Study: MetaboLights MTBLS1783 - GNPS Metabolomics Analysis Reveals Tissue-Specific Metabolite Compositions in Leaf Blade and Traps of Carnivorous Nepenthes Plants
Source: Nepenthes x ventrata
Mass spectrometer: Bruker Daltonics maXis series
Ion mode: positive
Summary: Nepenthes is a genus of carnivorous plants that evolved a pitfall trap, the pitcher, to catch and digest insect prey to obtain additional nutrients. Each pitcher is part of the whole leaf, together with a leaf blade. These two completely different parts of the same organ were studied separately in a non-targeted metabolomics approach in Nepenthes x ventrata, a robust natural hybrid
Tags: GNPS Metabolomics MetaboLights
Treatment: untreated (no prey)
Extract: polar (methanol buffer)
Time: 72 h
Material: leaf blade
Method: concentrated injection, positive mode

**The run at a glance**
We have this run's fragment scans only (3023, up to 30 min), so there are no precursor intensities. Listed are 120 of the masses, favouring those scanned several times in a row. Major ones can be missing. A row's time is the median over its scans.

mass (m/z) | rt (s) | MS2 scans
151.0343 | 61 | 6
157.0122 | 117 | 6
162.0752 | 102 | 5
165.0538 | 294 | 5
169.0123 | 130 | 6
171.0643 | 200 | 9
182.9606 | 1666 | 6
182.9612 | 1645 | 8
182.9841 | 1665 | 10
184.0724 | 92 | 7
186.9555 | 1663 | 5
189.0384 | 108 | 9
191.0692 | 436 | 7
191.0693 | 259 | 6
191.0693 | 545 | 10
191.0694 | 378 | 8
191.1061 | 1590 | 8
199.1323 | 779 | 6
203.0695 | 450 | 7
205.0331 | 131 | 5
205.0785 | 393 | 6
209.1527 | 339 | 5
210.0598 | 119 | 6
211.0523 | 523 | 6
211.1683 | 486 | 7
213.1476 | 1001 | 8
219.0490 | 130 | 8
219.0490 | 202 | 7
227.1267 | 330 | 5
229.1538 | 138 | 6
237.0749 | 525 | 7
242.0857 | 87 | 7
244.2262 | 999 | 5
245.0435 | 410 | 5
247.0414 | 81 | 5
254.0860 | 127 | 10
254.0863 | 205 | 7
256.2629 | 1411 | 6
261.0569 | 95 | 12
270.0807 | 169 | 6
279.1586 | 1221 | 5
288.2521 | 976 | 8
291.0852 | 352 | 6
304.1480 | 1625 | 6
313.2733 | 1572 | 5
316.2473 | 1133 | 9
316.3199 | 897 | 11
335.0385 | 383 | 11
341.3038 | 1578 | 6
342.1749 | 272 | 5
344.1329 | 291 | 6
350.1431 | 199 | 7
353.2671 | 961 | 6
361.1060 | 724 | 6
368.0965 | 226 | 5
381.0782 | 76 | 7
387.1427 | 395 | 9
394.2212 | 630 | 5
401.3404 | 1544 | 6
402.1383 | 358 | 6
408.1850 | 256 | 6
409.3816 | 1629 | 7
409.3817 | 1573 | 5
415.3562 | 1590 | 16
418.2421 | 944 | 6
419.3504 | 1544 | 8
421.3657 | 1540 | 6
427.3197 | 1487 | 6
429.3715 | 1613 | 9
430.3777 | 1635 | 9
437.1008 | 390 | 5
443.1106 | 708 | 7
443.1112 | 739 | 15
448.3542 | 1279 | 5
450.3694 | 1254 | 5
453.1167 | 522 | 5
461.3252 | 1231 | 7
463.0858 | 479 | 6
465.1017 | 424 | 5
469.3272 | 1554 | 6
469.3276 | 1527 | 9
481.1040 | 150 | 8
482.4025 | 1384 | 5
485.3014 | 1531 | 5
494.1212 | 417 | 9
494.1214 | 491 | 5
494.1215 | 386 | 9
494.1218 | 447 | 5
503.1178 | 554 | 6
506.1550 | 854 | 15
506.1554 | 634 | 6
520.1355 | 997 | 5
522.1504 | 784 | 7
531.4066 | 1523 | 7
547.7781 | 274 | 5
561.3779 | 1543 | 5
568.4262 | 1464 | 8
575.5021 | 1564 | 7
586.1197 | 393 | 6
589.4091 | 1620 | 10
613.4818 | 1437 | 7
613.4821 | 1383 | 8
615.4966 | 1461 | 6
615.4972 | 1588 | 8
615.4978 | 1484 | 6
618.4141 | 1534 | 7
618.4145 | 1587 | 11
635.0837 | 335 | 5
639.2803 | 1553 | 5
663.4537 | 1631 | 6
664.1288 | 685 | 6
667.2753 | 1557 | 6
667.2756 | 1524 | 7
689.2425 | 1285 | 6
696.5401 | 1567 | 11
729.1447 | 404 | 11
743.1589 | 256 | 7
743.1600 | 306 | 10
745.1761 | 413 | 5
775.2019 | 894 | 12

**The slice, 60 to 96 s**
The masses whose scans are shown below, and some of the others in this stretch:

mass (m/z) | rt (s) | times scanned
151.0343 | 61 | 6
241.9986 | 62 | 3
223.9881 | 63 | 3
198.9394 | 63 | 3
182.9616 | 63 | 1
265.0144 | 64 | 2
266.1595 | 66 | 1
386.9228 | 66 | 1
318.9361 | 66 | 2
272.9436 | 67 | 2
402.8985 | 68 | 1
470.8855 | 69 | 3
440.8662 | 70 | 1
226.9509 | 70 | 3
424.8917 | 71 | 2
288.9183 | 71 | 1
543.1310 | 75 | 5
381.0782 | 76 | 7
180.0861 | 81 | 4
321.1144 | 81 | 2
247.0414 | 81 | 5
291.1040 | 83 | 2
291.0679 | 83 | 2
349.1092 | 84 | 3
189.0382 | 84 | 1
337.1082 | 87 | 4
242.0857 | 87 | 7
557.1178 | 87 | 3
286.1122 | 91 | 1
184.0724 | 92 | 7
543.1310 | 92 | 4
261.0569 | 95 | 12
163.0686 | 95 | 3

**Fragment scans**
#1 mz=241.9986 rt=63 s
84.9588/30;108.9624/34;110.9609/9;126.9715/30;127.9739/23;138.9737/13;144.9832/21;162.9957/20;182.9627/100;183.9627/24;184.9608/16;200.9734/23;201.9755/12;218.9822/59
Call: Reads as inorganic or metal-containing ion. Estimated probability 0.80.

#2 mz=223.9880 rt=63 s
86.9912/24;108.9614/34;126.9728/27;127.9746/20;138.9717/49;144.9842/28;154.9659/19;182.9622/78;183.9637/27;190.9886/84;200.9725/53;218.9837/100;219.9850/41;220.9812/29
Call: Reads as inorganic or metal-containing ion. Estimated probability 0.80.

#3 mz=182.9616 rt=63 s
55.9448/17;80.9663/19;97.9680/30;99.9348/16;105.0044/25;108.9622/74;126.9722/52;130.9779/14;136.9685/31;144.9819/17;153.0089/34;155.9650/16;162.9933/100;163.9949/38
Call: Reads as inorganic or metal-containing ion. Estimated probability 0.65.

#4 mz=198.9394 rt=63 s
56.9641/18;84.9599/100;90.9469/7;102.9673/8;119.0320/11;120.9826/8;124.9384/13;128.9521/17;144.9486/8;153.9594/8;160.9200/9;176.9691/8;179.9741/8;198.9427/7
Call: Reads as inorganic or metal-containing ion. Estimated probability 0.65.

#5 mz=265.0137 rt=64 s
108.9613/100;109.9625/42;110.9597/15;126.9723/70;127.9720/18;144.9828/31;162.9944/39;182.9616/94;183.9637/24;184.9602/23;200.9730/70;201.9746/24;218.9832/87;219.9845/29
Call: Reads as inorganic or metal-containing ion. Estimated probability 0.80.

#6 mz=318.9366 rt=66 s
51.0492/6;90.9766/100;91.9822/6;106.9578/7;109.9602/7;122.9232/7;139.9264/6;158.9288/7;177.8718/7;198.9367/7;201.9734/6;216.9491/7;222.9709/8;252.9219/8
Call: Reads as inorganic or metal-containing ion. Estimated probability 0.65.

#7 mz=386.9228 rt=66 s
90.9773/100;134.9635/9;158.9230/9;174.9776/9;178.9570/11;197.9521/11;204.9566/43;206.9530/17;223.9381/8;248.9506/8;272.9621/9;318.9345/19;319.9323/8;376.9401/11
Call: Reads as inorganic or metal-containing ion. Estimated probability 0.65.

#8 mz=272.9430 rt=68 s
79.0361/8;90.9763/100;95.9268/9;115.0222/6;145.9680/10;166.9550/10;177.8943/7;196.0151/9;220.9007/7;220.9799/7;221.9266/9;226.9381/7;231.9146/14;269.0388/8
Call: Reads as inorganic or metal-containing ion. Estimated probability 0.65.

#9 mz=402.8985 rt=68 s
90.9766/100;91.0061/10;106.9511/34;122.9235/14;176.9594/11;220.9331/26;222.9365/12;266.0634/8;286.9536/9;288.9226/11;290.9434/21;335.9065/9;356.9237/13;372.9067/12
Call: Reads as inorganic or metal-containing ion. Estimated probability 0.65.

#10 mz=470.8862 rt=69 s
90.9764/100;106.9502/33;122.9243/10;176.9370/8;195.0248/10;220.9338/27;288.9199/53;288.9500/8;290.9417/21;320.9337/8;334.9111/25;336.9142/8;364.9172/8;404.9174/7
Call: Reads as inorganic or metal-containing ion. Estimated probability 0.65.

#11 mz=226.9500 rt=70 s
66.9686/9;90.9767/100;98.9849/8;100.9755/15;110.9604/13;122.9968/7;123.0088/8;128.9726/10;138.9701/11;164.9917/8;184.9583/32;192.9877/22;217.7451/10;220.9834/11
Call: Reads as salt cluster ion. Estimated probability 0.65.

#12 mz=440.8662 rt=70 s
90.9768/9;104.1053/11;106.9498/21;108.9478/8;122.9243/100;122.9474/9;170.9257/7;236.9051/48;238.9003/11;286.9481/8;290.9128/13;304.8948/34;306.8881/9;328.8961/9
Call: Reads as inorganic or metal-containing ion. Estimated probability 0.80.

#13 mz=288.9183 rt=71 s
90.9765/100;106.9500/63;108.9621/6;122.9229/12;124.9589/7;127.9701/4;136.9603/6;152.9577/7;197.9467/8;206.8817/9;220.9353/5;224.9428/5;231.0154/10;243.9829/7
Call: Reads as inorganic or metal-containing ion. Estimated probability 0.80.

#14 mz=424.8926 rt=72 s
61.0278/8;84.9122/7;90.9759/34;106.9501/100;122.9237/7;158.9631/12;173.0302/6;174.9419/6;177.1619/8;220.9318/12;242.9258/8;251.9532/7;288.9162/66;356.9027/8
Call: Reads as inorganic or metal-containing ion. Estimated probability 0.65.

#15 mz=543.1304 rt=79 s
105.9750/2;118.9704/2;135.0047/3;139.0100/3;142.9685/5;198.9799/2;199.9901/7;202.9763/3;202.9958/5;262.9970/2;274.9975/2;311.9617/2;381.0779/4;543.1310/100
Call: Best ion formula, uncertain: C21H28NaO15+. A better scan would help confirm this.

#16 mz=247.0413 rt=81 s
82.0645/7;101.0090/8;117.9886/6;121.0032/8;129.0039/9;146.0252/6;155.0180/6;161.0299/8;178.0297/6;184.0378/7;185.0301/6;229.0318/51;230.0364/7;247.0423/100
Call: Composition C7H12NaO8+; not identified further. A better scan would help confirm this.

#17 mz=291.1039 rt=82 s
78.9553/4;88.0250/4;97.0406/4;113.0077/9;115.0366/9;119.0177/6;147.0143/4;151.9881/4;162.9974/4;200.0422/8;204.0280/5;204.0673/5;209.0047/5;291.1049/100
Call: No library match. No confident formula. Losses from the precursor: C3H9NO2 to 200.0422, C8H13NO5 to 88.0250.

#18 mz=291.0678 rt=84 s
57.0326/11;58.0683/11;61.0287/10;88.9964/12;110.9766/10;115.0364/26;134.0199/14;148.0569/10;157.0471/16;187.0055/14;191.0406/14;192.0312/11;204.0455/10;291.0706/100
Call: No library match. No confident formula. Losses from the precursor: C6H8O6 to 115.0364. Fragments with one fitting formula: 61.0287 C2H5O2+, 57.0326 C3H5O+.

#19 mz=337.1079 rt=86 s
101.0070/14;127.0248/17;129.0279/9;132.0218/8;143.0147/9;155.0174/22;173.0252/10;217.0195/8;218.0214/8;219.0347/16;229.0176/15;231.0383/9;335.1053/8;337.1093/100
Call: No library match. No confident formula.

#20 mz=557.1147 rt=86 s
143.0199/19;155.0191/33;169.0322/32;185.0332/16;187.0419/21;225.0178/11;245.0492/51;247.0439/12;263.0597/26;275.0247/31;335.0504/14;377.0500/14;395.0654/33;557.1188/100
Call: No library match. Ranked ion formulas (unconfirmed): C24H21N4O12+ 0.11. Losses from the precursor: C6H10O5 to 395.0654.

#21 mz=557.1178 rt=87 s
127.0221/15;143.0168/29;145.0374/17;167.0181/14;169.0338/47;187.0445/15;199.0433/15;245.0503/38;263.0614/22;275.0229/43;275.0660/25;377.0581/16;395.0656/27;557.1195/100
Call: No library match. No confident formula. Losses from the precursor: C6H10O5 to 395.0656.

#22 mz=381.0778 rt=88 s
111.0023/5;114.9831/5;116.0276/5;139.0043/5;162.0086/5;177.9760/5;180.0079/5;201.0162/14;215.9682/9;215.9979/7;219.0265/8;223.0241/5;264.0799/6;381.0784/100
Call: Best ion formula, uncertain: C15H18NaO10+. A better scan would help confirm this.

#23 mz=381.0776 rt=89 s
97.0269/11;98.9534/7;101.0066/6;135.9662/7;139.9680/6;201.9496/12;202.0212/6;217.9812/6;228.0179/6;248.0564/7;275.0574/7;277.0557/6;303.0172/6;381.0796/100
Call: Best ion formula, uncertain: C15H18NaO10+. A better scan would help confirm this.

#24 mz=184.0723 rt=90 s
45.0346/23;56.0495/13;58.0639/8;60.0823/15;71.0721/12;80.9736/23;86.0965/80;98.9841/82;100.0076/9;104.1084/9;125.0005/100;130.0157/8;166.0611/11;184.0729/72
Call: Composition C5H15NO4P+; not identified further. Estimated probability 0.99.
Annotated peaks:
56.0495: C3H6N+
80.9736: H2O3P+
86.0965: C5H12N+
98.9841: H4O4P+
184.0729: precursor

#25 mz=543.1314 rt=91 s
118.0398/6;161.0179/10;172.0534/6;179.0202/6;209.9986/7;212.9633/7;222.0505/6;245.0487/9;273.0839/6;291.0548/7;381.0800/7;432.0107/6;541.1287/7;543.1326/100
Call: Best ion formula, uncertain: C21H28NaO15+. A better scan would help confirm this.

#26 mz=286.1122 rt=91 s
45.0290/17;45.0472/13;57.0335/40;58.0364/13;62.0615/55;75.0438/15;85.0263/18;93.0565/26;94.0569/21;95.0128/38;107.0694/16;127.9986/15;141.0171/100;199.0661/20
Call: Best ion formula, uncertain: C9H20NO9+. A better scan would help confirm this.

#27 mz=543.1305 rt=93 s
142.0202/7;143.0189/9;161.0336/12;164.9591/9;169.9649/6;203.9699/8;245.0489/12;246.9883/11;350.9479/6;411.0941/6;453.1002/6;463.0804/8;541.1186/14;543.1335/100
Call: Best ion formula, uncertain: C21H28NaO15+. A better scan would help confirm this.

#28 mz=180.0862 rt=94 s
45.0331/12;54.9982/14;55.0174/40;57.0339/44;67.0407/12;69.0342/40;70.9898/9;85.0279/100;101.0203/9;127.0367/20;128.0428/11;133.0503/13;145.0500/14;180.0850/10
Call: Composition C6H14NO5+; not identified further. Estimated probability 1.00.
Annotated peaks:
45.0331: C2H5O+
55.0174: C3H3O+
57.0339: C3H5O+
69.0342: C4H5O+
85.0279: C4H5O2+
145.0500: C6H9O4+
180.0850: precursor

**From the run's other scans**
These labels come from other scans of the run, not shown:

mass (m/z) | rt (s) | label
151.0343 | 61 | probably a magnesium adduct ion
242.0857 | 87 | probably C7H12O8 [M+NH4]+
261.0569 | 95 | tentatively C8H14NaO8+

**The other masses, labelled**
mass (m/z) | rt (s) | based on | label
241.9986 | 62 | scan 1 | probably an inorganic or metal-containing ion
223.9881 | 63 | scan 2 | probably an inorganic or metal-containing ion
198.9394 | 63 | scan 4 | probably an inorganic or metal-containing ion
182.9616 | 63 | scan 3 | probably an inorganic or metal-containing ion
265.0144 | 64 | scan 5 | probably an inorganic or metal-containing ion
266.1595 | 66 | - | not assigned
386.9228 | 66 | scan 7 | probably an inorganic or metal-containing ion
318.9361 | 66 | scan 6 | probably an inorganic or metal-containing ion
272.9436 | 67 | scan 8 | probably an inorganic or metal-containing ion
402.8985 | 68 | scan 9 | probably an inorganic or metal-containing ion
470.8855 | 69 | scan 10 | probably an inorganic or metal-containing ion
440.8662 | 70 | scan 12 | probably an inorganic or metal-containing ion
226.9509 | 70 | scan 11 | probably a salt cluster ion
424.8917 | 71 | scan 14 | probably an inorganic or metal-containing ion
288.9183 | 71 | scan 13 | probably an inorganic or metal-containing ion
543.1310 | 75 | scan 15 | tentatively C21H28NaO15+
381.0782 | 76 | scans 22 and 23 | tentatively C15H18NaO10+
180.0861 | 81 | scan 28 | C6H14NO5+
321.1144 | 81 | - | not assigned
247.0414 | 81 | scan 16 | probably C7H12NaO8+
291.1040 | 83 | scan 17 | not assigned
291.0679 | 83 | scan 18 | not assigned
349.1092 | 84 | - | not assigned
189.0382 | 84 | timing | probably [M+H-2H2O]+ of the molecule that gives 242.0857 (C7H12O8)
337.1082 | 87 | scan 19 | not assigned
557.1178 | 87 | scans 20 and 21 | not assigned
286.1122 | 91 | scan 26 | tentatively C9H20NO9+
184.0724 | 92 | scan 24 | C5H15NO4P+
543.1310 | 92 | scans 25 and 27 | tentatively C21H28NaO15+
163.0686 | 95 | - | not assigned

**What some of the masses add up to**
- At 87 s, 2 masses probably come from one molecule, C7H12O8: 242.0857 [M+NH4]+ and 189.0382 [M+H-2H2O]+.